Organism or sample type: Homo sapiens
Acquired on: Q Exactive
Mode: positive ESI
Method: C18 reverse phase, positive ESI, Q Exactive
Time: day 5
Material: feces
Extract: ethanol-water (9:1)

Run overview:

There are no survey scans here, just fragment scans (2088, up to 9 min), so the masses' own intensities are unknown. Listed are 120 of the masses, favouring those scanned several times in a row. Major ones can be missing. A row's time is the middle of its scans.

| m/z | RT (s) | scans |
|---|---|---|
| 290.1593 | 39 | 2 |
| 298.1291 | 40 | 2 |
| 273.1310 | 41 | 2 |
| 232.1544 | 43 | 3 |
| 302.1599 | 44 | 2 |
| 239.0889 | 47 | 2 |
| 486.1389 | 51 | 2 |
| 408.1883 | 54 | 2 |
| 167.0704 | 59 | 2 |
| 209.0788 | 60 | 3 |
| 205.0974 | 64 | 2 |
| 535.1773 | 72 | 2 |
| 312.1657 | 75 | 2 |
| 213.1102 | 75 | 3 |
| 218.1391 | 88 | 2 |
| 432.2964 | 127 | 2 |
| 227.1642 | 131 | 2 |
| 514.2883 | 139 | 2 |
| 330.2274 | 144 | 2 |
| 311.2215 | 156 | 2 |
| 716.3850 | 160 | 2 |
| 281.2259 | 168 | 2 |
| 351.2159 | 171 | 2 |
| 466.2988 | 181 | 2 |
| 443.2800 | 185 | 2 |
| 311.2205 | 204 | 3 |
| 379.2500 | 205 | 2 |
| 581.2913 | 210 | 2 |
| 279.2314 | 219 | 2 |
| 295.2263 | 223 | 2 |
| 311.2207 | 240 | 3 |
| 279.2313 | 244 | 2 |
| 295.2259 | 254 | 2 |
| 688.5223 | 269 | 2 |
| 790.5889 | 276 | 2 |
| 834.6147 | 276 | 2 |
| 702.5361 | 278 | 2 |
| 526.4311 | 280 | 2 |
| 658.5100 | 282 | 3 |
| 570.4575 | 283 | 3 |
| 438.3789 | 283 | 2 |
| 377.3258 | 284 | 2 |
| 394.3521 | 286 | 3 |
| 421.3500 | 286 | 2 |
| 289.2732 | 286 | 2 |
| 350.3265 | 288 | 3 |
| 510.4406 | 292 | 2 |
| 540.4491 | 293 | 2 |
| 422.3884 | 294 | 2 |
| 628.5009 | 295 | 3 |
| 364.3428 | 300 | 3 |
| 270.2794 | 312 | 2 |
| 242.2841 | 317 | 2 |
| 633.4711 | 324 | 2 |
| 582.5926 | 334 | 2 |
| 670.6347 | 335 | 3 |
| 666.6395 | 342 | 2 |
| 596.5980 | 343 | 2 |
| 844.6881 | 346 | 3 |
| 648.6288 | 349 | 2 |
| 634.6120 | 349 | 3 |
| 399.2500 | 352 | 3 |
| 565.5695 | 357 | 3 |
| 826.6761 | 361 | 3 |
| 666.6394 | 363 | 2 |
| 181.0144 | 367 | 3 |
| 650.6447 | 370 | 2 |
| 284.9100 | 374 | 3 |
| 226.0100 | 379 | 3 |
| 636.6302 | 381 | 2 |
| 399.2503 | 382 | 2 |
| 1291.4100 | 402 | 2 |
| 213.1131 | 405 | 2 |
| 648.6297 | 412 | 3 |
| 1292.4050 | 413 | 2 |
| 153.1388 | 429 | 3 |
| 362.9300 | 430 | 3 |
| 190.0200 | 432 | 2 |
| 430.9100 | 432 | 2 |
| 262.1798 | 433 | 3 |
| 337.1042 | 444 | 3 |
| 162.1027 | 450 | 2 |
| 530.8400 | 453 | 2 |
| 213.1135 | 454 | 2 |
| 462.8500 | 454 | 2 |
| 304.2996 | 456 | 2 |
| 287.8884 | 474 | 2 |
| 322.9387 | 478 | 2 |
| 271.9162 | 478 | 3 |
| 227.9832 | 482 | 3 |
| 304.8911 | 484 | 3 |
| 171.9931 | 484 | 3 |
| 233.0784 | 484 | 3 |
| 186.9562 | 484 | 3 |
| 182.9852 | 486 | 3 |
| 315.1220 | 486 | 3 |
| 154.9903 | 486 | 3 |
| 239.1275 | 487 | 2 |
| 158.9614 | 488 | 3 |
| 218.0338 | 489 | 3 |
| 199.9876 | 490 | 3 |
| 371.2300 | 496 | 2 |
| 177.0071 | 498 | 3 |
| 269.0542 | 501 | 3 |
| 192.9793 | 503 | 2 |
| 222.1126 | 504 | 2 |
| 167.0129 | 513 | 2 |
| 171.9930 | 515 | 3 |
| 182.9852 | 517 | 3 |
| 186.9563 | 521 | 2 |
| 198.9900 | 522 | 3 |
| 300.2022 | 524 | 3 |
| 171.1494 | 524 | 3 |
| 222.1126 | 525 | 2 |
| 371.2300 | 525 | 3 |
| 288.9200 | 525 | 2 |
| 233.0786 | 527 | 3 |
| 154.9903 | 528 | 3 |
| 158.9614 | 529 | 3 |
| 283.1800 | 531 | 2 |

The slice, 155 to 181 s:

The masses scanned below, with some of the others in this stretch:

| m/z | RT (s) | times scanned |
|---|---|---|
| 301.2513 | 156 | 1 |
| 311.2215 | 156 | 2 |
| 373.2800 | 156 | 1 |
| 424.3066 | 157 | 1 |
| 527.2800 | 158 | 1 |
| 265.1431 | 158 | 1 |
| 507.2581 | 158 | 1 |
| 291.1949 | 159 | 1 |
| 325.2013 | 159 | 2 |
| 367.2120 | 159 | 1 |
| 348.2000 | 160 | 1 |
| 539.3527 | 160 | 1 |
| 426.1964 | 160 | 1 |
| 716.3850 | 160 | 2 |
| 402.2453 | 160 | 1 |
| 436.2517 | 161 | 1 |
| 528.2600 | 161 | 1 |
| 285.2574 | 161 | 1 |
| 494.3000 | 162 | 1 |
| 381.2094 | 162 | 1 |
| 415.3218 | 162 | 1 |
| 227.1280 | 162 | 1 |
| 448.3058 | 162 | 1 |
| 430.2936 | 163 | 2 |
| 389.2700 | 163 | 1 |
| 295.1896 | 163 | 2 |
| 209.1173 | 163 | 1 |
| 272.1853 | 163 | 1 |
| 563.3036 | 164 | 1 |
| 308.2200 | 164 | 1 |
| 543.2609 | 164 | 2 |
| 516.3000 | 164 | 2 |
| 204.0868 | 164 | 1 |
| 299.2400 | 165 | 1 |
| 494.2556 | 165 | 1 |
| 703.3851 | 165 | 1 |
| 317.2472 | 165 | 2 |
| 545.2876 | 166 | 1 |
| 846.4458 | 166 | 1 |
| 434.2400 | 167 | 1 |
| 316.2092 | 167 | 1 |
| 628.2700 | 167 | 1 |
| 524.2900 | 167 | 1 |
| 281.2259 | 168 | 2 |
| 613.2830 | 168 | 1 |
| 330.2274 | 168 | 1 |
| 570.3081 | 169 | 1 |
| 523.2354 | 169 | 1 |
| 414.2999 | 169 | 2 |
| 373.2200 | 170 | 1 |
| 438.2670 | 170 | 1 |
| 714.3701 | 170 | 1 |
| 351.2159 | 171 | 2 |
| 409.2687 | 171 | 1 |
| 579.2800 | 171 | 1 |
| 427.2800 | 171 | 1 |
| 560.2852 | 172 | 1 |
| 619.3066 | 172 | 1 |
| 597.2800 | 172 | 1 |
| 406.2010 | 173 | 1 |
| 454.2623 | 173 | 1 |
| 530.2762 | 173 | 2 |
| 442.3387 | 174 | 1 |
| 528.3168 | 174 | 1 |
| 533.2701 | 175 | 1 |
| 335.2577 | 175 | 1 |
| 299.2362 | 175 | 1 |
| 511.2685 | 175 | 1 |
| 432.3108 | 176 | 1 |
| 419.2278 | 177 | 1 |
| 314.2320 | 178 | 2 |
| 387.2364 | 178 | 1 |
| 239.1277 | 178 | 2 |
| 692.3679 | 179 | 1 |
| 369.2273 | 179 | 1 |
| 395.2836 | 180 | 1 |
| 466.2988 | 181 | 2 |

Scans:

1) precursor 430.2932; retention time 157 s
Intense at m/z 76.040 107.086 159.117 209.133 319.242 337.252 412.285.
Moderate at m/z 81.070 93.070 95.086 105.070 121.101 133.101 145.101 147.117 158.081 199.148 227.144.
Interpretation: Ion formula probably C26H40NO4+. Another ion of the same compound would help confirm this. Confidence 0.87.
Peak formulas, by exact mass:
- 76.040 C2H6NO2+
- 81.070 C6H9+
- 93.070 C7H9+
- 95.086 C7H11+
- 105.070 C8H9+
- 107.086 C8H11+
- 121.101 C9H13+
- 133.101 C10H13+
- 145.101 C11H13+
- 147.117 C11H15+
- 158.081 C7H12NO3+
- 159.117 C12H15+
- 199.148 C15H19+
- 209.133 C16H17+
- 227.144 C16H19O+
- 319.242 C24H31+
- 337.252 C24H33O+ loss of C2H7NO3
- 412.285 C26H38NO3+ loss of H2O

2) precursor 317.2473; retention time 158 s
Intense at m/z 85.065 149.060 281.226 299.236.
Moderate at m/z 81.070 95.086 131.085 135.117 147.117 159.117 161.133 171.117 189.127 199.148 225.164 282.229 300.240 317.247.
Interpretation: Formula C21H32O2, ion [M+H]+. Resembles pregnenolone (CC(=O)C1CCC2C3CC=C4CC(O)CCC4(C)C3CCC12C) but not peak for peak; possibly an isomer.
Peak formulas, by exact mass:
- 81.070 C6H9+
- 85.065 C5H9O+
- 95.086 C7H11+
- 131.085 C10H11+
- 135.117 C10H15+
- 147.117 C11H15+
- 159.117 C12H15+
- 161.133 C12H17+
- 171.117 C13H15+
- 199.148 C15H19+
- 281.226 C21H29+ loss of 2 H2O
- 299.236 C21H31O+ loss of H2O
- 317.247 C21H33O2+ precursor

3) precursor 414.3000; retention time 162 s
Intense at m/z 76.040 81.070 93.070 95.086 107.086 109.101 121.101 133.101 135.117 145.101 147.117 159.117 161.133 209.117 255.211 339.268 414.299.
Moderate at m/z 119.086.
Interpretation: The ion is C26H40NO3+. Confidence 1.00.
Peak formulas, by exact mass:
- 76.040 C2H6NO2+
- 81.070 C6H9+
- 93.070 C7H9+
- 95.086 C7H11+
- 107.086 C8H11+
- 109.101 C8H13+
- 119.086 C9H11+
- 121.101 C9H13+
- 133.101 C10H13+
- 135.117 C10H15+
- 145.101 C11H13+
- 147.117 C11H15+
- 159.117 C12H15+
- 161.133 C12H17+
- 209.117 C12H17O3+
- 255.211 C19H27+
- 339.268 C24H35O+ loss of C2H5NO2
- 414.299 C26H40NO3+ precursor

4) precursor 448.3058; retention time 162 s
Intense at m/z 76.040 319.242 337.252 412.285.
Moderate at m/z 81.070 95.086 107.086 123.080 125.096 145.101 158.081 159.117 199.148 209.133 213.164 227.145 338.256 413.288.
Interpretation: [M+H-H2O]+ of glycocholic acid (C26H43NO6); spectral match. CC(CCC(=O)NCC(=O)O)C1CCC2C3C(O)CC4CC(O)CCC4(C)C3CC(O)C12C.
Peak formulas, by exact mass:
- 76.040 C2H6NO2+
- 81.070 C6H9+
- 95.086 C7H11+
- 107.086 C8H11+
- 145.101 C11H13+
- 158.081 C7H12NO3+
- 159.117 C12H15+
- 199.148 C15H19+
- 209.133 C16H17+
- 213.164 C16H21+
- 319.242 C24H31+
- 337.252 C24H33O+
- 412.285 C26H38NO3+ loss of 2 H2O

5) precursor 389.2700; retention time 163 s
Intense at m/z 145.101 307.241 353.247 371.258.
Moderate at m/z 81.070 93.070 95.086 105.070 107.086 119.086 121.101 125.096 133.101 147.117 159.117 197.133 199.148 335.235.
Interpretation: Tentatively 3-alpha-7-beta-12-keto, CC(CCC(=O)O)C1CCC2C3C(O)CC4CC(O)CCC4(C)C3CC(=O)C12C (C24H38O5, [M+H-H2O]+). Confidence 0.67.
Peak formulas, by exact mass:
- 81.070 C6H9+
- 93.070 C7H9+
- 95.086 C7H11+
- 105.070 C8H9+
- 107.086 C8H11+
- 119.086 C9H11+
- 121.101 C9H13+
- 125.096 C8H13O+
- 133.101 C10H13+
- 145.101 C11H13+
- 147.117 C11H15+
- 159.117 C12H15+
- 197.133 C15H17+
- 199.148 C15H19+
- 307.241 C23H31+
- 335.235 C24H31O+ loss of 3 H2O
- 353.247 C24H33O2+ loss of 2 H2O
- 371.258 C24H35O3+ loss of H2O
Ranked candidates:
- 3-alpha-7-beta-12-keto, CC(CCC(=O)O)C1CCC2C3C(O)CC4CC(O)CCC4(C)C3CC(=O)C12C as [M+H-H2O]+: 0.67
- 3alpha-Hydroxy-12-oxo-5beta-chol-8(14)-en-24-oic Acid, CC(CCC(=O)O)C1CCC2=C3CCC4CC(O)CCC4(C)C3CC(=O)C21C as [M+H]+: 0.09
- something else: 0.24

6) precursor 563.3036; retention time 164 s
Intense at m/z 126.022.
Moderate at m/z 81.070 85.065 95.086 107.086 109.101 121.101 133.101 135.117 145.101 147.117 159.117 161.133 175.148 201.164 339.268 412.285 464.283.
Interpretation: Ion C26H47N2O9S+, likely [M+NH4]+ of C26H43NO9S; structure open. Confidence 0.75.
Peak formulas, by exact mass:
- 81.070 C6H9+
- 85.065 C5H9O+
- 95.086 C7H11+
- 107.086 C8H11+
- 109.101 C8H13+
- 121.101 C9H13+
- 126.022 C2H8NO3S+
- 133.101 C10H13+
- 135.117 C10H15+
- 145.101 C11H13+
- 147.117 C11H15+
- 159.117 C12H15+
- 161.133 C12H17+
- 175.148 C13H19+
- 201.164 C15H21+
- 339.268 C24H35O+
- 412.285 C23H42NO3S+
- 464.283 C22H42NO9+ loss of C4H5NS

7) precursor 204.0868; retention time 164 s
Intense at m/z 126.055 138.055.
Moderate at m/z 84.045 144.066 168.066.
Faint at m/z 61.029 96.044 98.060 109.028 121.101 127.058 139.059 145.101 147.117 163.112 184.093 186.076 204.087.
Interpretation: The ion is C8H14NO5+. Confidence 1.00. Class: Organooxygen compounds.
Peak formulas, by exact mass:
- 84.045 C4H6NO+
- 96.044 C5H6NO+
- 98.060 C5H8NO+
- 126.055 C6H8NO2+ loss of C2H6O3
- 138.055 C7H8NO2+
- 144.066 C6H10NO3+ loss of C2H4O2
- 168.066 C8H10NO3+ loss of 2 H2O
- 186.076 C8H12NO4+ loss of H2O
- 204.087 C8H14NO5+ precursor

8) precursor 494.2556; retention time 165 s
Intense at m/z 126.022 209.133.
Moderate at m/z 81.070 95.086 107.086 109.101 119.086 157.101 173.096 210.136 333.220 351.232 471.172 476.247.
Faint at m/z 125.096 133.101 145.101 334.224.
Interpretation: The ion is C26H40NO6S+. Confidence 0.97. Class: Steroids and steroid derivatives.
Peak formulas, by exact mass:
- 81.070 C6H9+
- 95.086 C7H11+
- 107.086 C8H11+
- 109.101 C8H13+
- 119.086 C9H11+
- 125.096 C8H13O+
- 126.022 C2H8NO3S+
- 133.101 C10H13+
- 145.101 C11H13+
- 157.101 C12H13+
- 173.096 C12H13O+
- 209.133 C16H17+
- 333.220 C24H29O+
- 351.232 C24H31O2+
- 476.247 C26H38NO5S+ loss of H2O
Ranked candidates:
- CC(CCC(=O)NCCS(=O)(=O)O)C1CCC2C3C(O)CC4=CC(=O)CCC4(C)C3CC(O)C12C as [M+H-H2O]+ (in silico): 0.12
- CC(CCC(=O)NCCS(=O)(=O)O)C1CCC2C3C=CC4=CC(=O)CCC4(C)C3CC(O)C12C as [M+H]+ (in silico): 0.09
- something else: 0.79

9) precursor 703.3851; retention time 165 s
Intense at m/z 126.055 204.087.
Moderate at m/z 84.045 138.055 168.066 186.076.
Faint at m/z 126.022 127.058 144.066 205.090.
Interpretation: [M+H]+ of C34H58N2O11S; a weak lead is CC(=O)NC1C(OC2CCC3(C)C(C2)CC(O)C2C3CCC3(C)C(C(C)CCC(=O)NCCS(=O)(=O)O)CCC23)OC(CO)C(O)C1O or something close to it. Confidence 0.52.
Peak formulas, by exact mass:
- 84.045 C4H6NO+
- 126.055 C6H8NO2+
- 138.055 C7H8NO2+
- 144.066 C6H10NO3+
- 168.066 C8H10NO3+
- 186.076 C8H12NO4+
- 204.087 C8H14NO5+
Ranked candidates for C34H58N2O11S [M+H]+:
- CC(=O)NC1C(OC2CCC3(C)C(C2)CC(O)C2C3CCC3(C)C(C(C)CCC(=O)NCCS(=O)(=O)O)CCC23)OC(CO)C(O)C1O: 0.36
- CC(=O)NC1C(OC2CCC3(C)C(CCC4C3CC(O)C3(C)C(C(C)CCC(=O)NCCS(=O)(=O)O)CCC43)C2)OC(CO)C(O)C1O: 0.10
- CC(=O)NC1C(OC2CC3CC(O)CCC3(C)C3CCC4(C)C(C(C)CCC(=O)NCCS(=O)(=O)O)CCC4C23)OC(CO)C(O)C1O (in silico): 0.05
- something else: 0.49

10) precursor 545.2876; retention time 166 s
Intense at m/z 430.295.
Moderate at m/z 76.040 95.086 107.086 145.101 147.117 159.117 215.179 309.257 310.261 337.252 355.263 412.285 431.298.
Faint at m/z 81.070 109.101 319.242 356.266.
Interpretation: Ion C26H45N2O8S+, likely [M+NH4]+ of C26H41NO8S; structure open. Confidence 0.97.
Peak formulas, by exact mass:
- 76.040 C2H6NO2+
- 81.070 C6H9+
- 95.086 C7H11+
- 107.086 C8H11+
- 109.101 C8H13+
- 145.101 C11H13+
- 147.117 C11H15+
- 159.117 C12H15+
- 215.179 C16H23+
- 309.257 C23H33+
- 355.263 C24H35O2+
- 412.285 C23H42NO3S+
- 430.295 C23H44NO4S+

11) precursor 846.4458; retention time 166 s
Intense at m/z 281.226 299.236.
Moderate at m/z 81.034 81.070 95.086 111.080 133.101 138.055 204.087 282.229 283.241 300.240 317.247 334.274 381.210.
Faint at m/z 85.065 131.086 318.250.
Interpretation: Fragments with one fitting formula: 133.101 C10H13+, 131.086 C10H11+, 95.086 C7H11+, 81.070 C6H9+. No formula scored well. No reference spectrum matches.

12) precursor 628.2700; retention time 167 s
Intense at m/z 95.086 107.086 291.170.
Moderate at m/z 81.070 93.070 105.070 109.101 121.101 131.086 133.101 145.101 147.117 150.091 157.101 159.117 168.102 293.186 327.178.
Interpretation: Fragments with one fitting formula: 159.117 C12H15+, 157.101 C12H13+, 147.117 C11H15+, 145.101 C11H13+, 133.101 C10H13+, 131.086 C10H11+, 121.101 C9H13+, 109.101 C8H13+, 107.086 C8H11+, 105.070 C8H9+, 95.086 C7H11+, 93.070 C7H9+, 81.070 C6H9+. No formula scored well. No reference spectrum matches.

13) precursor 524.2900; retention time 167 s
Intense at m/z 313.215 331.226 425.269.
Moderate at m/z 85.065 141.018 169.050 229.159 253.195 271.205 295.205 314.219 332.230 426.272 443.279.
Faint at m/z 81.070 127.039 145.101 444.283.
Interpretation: Ion C27H42NO9+, likely [M+NH4]+ of C27H38O9; structure open. Confidence 0.96.
Peak formulas, by exact mass:
- 81.070 C6H9+
- 85.065 C5H9O+
- 127.039 C6H7O3+
- 141.018 C6H5O4+
- 145.101 C11H13+
- 169.050 C8H9O4+
- 229.159 C16H21O+
- 253.195 C19H25+
- 271.205 C19H27O+
- 295.205 C21H27O+
- 313.215 C21H29O2+
- 331.226 C21H31O3+
Ranked candidates for C27H38O9 [M+NH4]+:
- 11-Hydroxyprogesterone 11-glucuronide, CC(=O)C1CCC2C3CCC4=CC(=O)CCC4(C)C3C(OC3OC(C(=O)O)C(O)C(O)C3O)CC12C: 0.24
- something else: 0.76

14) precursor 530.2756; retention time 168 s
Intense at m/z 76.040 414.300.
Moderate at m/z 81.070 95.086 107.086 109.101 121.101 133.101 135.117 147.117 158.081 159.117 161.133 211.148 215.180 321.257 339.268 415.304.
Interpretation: [M+H]+ of C26H43NO8S; a weak lead is CC(CCC(=O)NCC(=O)O)C1CCC2C3C(O)CC4CC(OS(=O)(=O)O)CCC4(C)C3CCC12C or something close to it. Confidence 0.51.
Peak formulas, by exact mass:
- 76.040 C2H6NO2+
- 81.070 C6H9+
- 95.086 C7H11+
- 107.086 C8H11+
- 109.101 C8H13+
- 121.101 C9H13+
- 133.101 C10H13+
- 135.117 C10H15+
- 147.117 C11H15+
- 158.081 C7H12NO3+
- 159.117 C12H15+
- 161.133 C12H17+
- 211.148 C16H19+
- 215.180 C16H23+
- 321.257 C24H33+
- 339.268 C24H35O+
- 414.300 C23H44NO3S+

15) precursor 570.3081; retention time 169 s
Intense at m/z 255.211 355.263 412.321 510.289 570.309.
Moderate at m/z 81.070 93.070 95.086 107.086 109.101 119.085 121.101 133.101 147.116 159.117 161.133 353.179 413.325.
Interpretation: Ion C29H48NO8S+, likely [M+H]+ of C29H47NO8S; structure open. Confidence 0.87.
Peak formulas, by exact mass:
- 81.070 C6H9+
- 93.070 C7H9+
- 95.086 C7H11+
- 107.086 C8H11+
- 109.101 C8H13+
- 119.085 C9H11+
- 121.101 C9H13+
- 133.101 C10H13+
- 147.116 C11H15+
- 159.117 C12H15+
- 161.133 C12H17+
- 255.211 C19H27+
- 353.179 C19H29O4S+
- 355.263 C24H35O2+
- 510.289 C27H44NO6S+ loss of C2H4O2
- 570.309 C29H48NO8S+ precursor

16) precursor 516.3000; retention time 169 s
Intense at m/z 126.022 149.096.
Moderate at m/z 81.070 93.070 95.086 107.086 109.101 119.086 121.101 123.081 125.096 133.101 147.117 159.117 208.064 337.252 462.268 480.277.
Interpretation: Ion C26H46NO7S+, likely [M+H]+ of C26H45NO7S; structure open. Confidence 0.84.
Peak formulas, by exact mass:
- 81.070 C6H9+
- 93.070 C7H9+
- 95.086 C7H11+
- 107.086 C8H11+
- 109.101 C8H13+
- 119.086 C9H11+
- 121.101 C9H13+
- 123.081 C8H11O+
- 125.096 C8H13O+
- 126.022 C2H8NO3S+
- 133.101 C10H13+
- 147.117 C11H15+
- 149.096 C10H13O+
- 159.117 C12H15+
- 208.064 C7H14NO4S+
- 337.252 C24H33O+
- 462.268 C26H40NO4S+ loss of 3 H2O
- 480.277 C26H42NO5S+ loss of 2 H2O

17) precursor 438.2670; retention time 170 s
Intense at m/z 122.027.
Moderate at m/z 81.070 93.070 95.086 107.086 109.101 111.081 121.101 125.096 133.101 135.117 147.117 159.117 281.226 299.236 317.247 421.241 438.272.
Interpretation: The ion is C24H40NO4S+. Confidence 0.99.
Peak formulas, by exact mass:
- 81.070 C6H9+
- 93.070 C7H9+
- 95.086 C7H11+
- 107.086 C8H11+
- 109.101 C8H13+
- 111.081 C7H11O+
- 121.101 C9H13+
- 122.027 C3H8NO2S+
- 125.096 C8H13O+
- 133.101 C10H13+
- 135.117 C10H15+
- 147.117 C11H15+
- 159.117 C12H15+
- 281.226 C21H29+
- 299.236 C21H31O+
- 317.247 C21H33O2+
- 421.241 C24H37O4S+ loss of NH3
- 438.272 C24H40NO4S+ precursor

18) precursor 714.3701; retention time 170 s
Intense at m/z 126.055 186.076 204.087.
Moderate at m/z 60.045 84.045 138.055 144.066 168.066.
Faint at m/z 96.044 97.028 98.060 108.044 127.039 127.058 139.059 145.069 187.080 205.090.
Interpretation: The ion is C35H56NO14+. Confidence 0.93.
Peak formulas, by exact mass:
- 60.045 C2H6NO+
- 84.045 C4H6NO+
- 96.044 C5H6NO+
- 98.060 C5H8NO+
- 126.055 C6H8NO2+
- 127.039 C6H7O3+
- 138.055 C7H8NO2+
- 144.066 C6H10NO3+
- 168.066 C8H10NO3+
- 186.076 C8H12NO4+
- 204.087 C8H14NO5+

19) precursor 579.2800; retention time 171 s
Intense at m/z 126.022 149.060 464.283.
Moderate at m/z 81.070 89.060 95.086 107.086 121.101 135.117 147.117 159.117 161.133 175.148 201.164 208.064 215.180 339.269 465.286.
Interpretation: Fragments with one fitting formula: 161.133 C12H17+, 159.117 C12H15+, 147.117 C11H15+, 135.117 C10H15+, 121.101 C9H13+, 107.086 C8H11+, 95.086 C7H11+, 89.060 C4H9O2+, 81.070 C6H9+. No formula scored well. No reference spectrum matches.

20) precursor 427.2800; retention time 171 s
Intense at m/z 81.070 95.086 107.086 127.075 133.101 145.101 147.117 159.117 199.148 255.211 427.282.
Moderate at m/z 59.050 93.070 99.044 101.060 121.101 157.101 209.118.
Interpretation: The ion is C27H39O4+. Confidence 0.99.
Peak formulas, by exact mass:
- 59.050 C3H7O+
- 81.070 C6H9+
- 93.070 C7H9+
- 95.086 C7H11+
- 99.044 C5H7O2+
- 101.060 C5H9O2+
- 107.086 C8H11+
- 121.101 C9H13+
- 127.075 C7H11O2+
- 133.101 C10H13+
- 145.101 C11H13+
- 147.117 C11H15+
- 157.101 C12H13+
- 159.117 C12H15+
- 199.148 C15H19+
- 209.118 C12H17O3+
- 255.211 C19H27+
- 427.282 C27H39O4+ precursor

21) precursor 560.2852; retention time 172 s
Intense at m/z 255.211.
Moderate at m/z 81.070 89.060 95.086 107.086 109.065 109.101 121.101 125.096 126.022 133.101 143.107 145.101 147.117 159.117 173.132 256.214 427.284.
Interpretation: Fragments with one fitting formula: 173.132 C13H17+, 159.117 C12H15+, 147.117 C11H15+, 145.101 C11H13+, 133.101 C10H13+, 121.101 C9H13+, 109.101 C8H13+, 107.086 C8H11+, 95.086 C7H11+, 89.060 C4H9O2+, 81.070 C6H9+. No formula scored well. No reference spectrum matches.

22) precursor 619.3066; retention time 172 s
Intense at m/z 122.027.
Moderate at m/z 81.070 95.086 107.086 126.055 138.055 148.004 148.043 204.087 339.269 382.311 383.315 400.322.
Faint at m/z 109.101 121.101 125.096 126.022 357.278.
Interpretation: Fragments with one fitting formula: 121.101 C9H13+, 109.101 C8H13+, 107.086 C8H11+, 95.086 C7H11+, 81.070 C6H9+. No formula scored well. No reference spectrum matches.

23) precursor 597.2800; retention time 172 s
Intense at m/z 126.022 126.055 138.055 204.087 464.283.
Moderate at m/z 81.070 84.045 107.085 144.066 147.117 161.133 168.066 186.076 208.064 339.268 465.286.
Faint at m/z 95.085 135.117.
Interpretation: Fragments with one fitting formula: 161.133 C12H17+, 147.117 C11H15+, 144.066 C6H10NO3+, 135.117 C10H15+, 107.085 C8H11+, 95.085 C7H11+, 84.045 C4H6NO+, 81.070 C6H9+. No formula scored well. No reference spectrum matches.

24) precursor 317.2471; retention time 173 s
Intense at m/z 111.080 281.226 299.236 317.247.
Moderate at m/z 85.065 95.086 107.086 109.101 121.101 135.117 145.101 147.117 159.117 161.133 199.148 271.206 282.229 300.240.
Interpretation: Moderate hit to pregnenolone, C1CC(O)CC2=CCC3C(CCC4(C)C(C(C)=O)CCC34)C12C; C21H32O2 as [M+H]+. The formula is firmer than the structure.
Peak formulas, by exact mass:
- 85.065 C5H9O+
- 95.086 C7H11+
- 107.086 C8H11+
- 109.101 C8H13+
- 121.101 C9H13+
- 135.117 C10H15+
- 145.101 C11H13+
- 147.117 C11H15+
- 159.117 C12H15+
- 161.133 C12H17+
- 199.148 C15H19+
- 281.226 C21H29+ loss of 2 H2O
- 299.236 C21H31O+ loss of H2O
- 317.247 C21H33O2+ precursor

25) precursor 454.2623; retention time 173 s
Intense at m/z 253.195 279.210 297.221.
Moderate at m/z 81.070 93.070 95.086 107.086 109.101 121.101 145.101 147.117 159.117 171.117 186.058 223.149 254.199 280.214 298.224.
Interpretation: Formula candidates: C24H40NO5S+, score 0.81. Assuming C24H40NO5S+: assigned product ions: 297.221 C21H29O+, 279.210 C21H27+, 253.195 C19H25+, 223.149 C17H19+, 186.058 C8H12NO2S+, 171.117 C13H15+, 159.117 C12H15+, 147.117 C11H15+, 145.101 C11H13+, 121.101 C9H13+, 109.101 C8H13+, 107.086 C8H11+, 95.086 C7H11+, 93.070 C7H9+, 81.070 C6H9+. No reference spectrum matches. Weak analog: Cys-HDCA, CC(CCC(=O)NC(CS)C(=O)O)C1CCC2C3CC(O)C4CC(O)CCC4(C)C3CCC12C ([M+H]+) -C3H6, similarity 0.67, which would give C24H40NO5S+.

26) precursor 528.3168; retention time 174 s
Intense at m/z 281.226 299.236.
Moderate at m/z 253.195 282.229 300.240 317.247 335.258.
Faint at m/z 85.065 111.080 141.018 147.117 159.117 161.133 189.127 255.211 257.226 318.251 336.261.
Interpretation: Ion C27H46NO9+, likely [M+NH4]+ of C27H42O9; structure open. Confidence 0.95. Class: Steroids and steroid derivatives.
Peak formulas, by exact mass:
- 85.065 C5H9O+
- 111.080 C7H11O+
- 141.018 C6H5O4+
- 147.117 C11H15+
- 159.117 C12H15+
- 161.133 C12H17+
- 189.127 C13H17O+
- 253.195 C19H25+
- 255.211 C19H27+
- 257.226 C19H29+
- 281.226 C21H29+
- 299.236 C21H31O+
- 317.247 C21H33O2+
- 335.258 C21H35O3+

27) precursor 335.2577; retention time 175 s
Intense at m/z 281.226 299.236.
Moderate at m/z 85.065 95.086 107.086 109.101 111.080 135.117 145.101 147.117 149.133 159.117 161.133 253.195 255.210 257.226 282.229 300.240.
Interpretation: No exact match. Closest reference: aphidicolin, CC1(CO)C(O)CCC2(C)C1CCC1CC3CC12CCC3(O)CO ([M+H-H2O]+ 321.2424), shifted by +14.0157 (+CH2). That gives C21H35O3+. The scaffold is a hypothesis.
Peak formulas, by exact mass:
- 95.086 C7H11+
- 107.086 C8H11+
- 109.101 C8H13+
- 135.117 C10H15+
- 145.101 C11H13+
- 147.117 C11H15+
- 149.133 C11H17+
- 159.117 C12H15+
- 161.133 C12H17+
- 253.195 C19H25+
- 255.210 C19H27+
- 257.226 C19H29+ loss of C2H6O3
- 281.226 C21H29+ loss of 3 H2O
- 299.236 C21H31O+ loss of 2 H2O

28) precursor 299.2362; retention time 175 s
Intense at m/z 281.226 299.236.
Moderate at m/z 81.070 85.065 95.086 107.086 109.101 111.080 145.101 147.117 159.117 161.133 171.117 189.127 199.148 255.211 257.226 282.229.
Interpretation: The ion is C21H31O+. Confidence 1.00. Class: Steroids and steroid derivatives.
Peak formulas, by exact mass:
- 81.070 C6H9+
- 85.065 C5H9O+
- 95.086 C7H11+
- 107.086 C8H11+
- 109.101 C8H13+
- 111.080 C7H11O+
- 145.101 C11H13+
- 147.117 C11H15+
- 159.117 C12H15+
- 161.133 C12H17+
- 171.117 C13H15+
- 189.127 C13H17O+
- 199.148 C15H19+
- 255.211 C19H27+ loss of C2H4O
- 257.226 C19H29+ loss of C2H2O
- 281.226 C21H29+ loss of H2O
- 299.236 C21H31O+ precursor

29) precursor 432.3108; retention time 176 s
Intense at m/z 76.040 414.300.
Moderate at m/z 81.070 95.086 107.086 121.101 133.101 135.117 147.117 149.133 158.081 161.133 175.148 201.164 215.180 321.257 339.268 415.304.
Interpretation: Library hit: Glycoursodeoxycholic acid; C26H43NO5; [M+H-H2O]+; C1CC2(C)C(CC1O)CC(O)C1C2CCC2(C)C(C(C)CCC(=O)NCC(=O)O)CCC12.
Peak formulas, by exact mass:
- 76.040 C2H6NO2+
- 81.070 C6H9+
- 95.086 C7H11+
- 107.086 C8H11+
- 121.101 C9H13+
- 133.101 C10H13+
- 135.117 C10H15+
- 147.117 C11H15+
- 149.133 C11H17+
- 158.081 C7H12NO3+
- 161.133 C12H17+
- 175.148 C13H19+
- 201.164 C15H21+
- 215.180 C16H23+
- 321.257 C24H33+
- 339.268 C24H35O+ loss of C2H7NO3
- 414.300 C26H40NO3+ loss of H2O

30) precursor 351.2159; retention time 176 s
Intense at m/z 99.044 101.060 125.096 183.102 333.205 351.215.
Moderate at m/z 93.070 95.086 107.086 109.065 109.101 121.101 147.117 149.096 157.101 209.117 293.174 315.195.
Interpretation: The ion is C20H31O5+. Confidence 1.00.
Peak formulas, by exact mass:
- 93.070 C7H9+
- 95.086 C7H11+
- 99.044 C5H7O2+
- 101.060 C5H9O2+
- 107.086 C8H11+
- 109.065 C7H9O+
- 109.101 C8H13+
- 121.101 C9H13+
- 125.096 C8H13O+
- 147.117 C11H15+
- 149.096 C10H13O+
- 157.101 C12H13+
- 183.102 C10H15O3+
- 209.117 C12H17O3+
- 293.174 C17H25O4+ loss of C3H6O
- 315.195 C20H27O3+ loss of 2 H2O
- 333.205 C20H29O4+ loss of H2O
- 351.215 C20H31O5+ precursor

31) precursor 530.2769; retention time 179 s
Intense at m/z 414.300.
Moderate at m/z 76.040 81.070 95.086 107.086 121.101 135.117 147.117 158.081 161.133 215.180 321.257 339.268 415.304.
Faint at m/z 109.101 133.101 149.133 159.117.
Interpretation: [M+H]+ of C26H43NO8S; a weak lead is CC(CCC(=O)NCC(=O)O)C1CCC2C3C(O)CC4CC(OS(=O)(=O)O)CCC4(C)C3CCC12C or something close to it. Confidence 0.51.
Peak formulas, by exact mass:
- 76.040 C2H6NO2+
- 81.070 C6H9+
- 95.086 C7H11+
- 107.086 C8H11+
- 109.101 C8H13+
- 121.101 C9H13+
- 133.101 C10H13+
- 135.117 C10H15+
- 147.117 C11H15+
- 149.133 C11H17+
- 158.081 C7H12NO3+
- 159.117 C12H15+
- 161.133 C12H17+
- 215.180 C16H23+
- 321.257 C24H33+
- 339.268 C24H35O+

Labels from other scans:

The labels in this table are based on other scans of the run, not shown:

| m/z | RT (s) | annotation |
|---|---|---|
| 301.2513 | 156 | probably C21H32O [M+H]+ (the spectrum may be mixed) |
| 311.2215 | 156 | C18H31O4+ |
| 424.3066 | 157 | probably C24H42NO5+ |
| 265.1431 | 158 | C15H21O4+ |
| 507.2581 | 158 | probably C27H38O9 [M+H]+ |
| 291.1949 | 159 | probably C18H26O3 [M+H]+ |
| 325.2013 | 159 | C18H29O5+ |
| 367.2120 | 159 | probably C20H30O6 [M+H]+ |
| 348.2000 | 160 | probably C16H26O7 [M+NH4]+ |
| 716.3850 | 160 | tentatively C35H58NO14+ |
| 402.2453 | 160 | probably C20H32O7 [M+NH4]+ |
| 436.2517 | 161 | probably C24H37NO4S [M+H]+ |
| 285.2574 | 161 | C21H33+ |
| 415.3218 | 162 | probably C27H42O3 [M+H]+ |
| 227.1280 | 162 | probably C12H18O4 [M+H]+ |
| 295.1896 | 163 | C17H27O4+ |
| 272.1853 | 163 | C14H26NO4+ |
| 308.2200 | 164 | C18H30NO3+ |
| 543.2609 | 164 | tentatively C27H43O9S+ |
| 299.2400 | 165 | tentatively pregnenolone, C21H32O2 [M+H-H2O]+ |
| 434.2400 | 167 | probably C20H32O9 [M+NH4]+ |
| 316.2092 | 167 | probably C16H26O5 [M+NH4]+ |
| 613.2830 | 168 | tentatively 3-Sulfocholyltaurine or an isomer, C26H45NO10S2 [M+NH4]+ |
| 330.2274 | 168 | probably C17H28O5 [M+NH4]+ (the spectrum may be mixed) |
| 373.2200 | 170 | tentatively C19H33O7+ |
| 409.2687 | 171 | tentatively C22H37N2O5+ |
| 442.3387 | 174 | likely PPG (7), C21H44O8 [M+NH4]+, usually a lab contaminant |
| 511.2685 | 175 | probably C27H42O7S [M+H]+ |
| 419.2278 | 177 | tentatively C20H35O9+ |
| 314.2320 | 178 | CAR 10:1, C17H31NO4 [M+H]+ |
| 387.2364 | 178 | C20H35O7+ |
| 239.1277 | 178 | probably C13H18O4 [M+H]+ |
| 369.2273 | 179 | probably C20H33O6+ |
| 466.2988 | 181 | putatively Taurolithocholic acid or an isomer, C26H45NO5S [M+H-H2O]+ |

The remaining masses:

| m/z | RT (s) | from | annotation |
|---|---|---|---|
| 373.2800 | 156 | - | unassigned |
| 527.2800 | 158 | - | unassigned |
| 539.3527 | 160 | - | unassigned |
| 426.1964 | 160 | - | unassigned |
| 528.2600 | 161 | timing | probably [M+H]+ of the molecule that gives 545.2876 (C26H41NO8S) |
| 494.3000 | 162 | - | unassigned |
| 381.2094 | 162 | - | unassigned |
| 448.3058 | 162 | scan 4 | putatively glycocholic acid, C26H43NO6 [M+H-H2O]+ |
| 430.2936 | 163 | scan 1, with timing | probably [M+H-2H2O]+ of the molecule that gives 448.3058 (putatively glycocholic acid) |
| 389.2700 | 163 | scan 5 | tentatively 3-alpha-7-beta-12-keto, C24H38O5 [M+H-H2O]+ |
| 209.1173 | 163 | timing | probably [M+H-H2O]+ of the molecule that gives 227.1280 (C12H18O4) |
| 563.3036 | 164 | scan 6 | probably C26H43NO9S [M+NH4]+ |
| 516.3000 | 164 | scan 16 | probably C26H45NO7S [M+H]+ |
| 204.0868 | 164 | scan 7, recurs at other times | C8H14NO5+ (perhaps background, or a peak's tail) |
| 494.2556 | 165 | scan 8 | C26H40NO6S+ |
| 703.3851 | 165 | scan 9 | tentatively CC(=O)NC1C(OC2CCC3(C)C(C2)CC(O)C2C3CCC3(C)C(C(C)CCC(=O)NCCS(=O)(=O)O)CCC23)OC(CO)C(O)C1O or an isomer, C34H58N2O11S [M+H]+ |
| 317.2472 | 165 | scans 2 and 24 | tentatively pregnenolone or an isomer, C21H32O2 [M+H]+ |
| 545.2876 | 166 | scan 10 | probably C26H41NO8S [M+NH4]+ |
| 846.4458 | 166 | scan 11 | unassigned |
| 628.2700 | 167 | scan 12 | unassigned |
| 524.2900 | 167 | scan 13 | probably C27H38O9 [M+NH4]+ |
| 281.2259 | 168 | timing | probably [M+H-2H2O]+ of the molecule that gives 317.2472 (tentatively pregnenolone or an isomer) |
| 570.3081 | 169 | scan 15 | probably C29H47NO8S [M+H]+ |
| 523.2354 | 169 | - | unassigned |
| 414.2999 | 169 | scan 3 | C26H40NO3+ |
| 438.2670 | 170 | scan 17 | C24H40NO4S+ |
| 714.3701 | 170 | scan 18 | C35H56NO14+ |
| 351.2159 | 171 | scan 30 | C20H31O5+ |
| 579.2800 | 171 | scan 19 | unassigned |
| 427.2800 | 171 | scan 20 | C27H39O4+ |
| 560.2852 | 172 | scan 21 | unassigned |
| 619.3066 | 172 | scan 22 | unassigned |
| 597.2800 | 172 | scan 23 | unassigned |
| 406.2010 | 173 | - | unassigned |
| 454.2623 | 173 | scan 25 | unassigned |
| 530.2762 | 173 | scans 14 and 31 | tentatively CC(CCC(=O)NCC(=O)O)C1CCC2C3C(O)CC4CC(OS(=O)(=O)O)CCC4(C)C3CCC12C or an isomer, C26H43NO8S [M+H]+ |
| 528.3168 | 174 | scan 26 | probably C27H42O9 [M+NH4]+ |
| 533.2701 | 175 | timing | probably [M+Na]+ of the molecule that gives 528.3168 (C27H42O9) |
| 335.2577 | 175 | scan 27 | C21H35O3+ |
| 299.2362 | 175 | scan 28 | C21H31O+ |
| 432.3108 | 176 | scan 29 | putatively Glycoursodeoxycholic acid, C26H43NO5 [M+H-H2O]+ |
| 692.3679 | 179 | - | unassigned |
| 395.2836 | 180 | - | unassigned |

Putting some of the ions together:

- At 162 s, 2 masses probably come from one molecule, C12H18O4: 227.1280 [M+H]+ and 209.1173 [M+H-H2O]+.
- At 162 s, 2 masses probably come from one molecule, putatively glycocholic acid (C26H43NO6): 448.3058 [M+H-H2O]+ and 430.2936 [M+H-2H2O]+.
- At 165 s, 2 masses probably come from one molecule, tentatively pregnenolone or an isomer (C21H32O2): 317.2472 [M+H]+ and 281.2259 [M+H-2H2O]+.
- At 166 s, 2 masses probably come from one molecule, C26H41NO8S: 545.2876 [M+NH4]+ and 528.2600 [M+H]+.
- At 174 s, 2 masses probably come from one molecule, C27H42O9: 528.3168 [M+NH4]+ and 533.2701 [M+Na]+.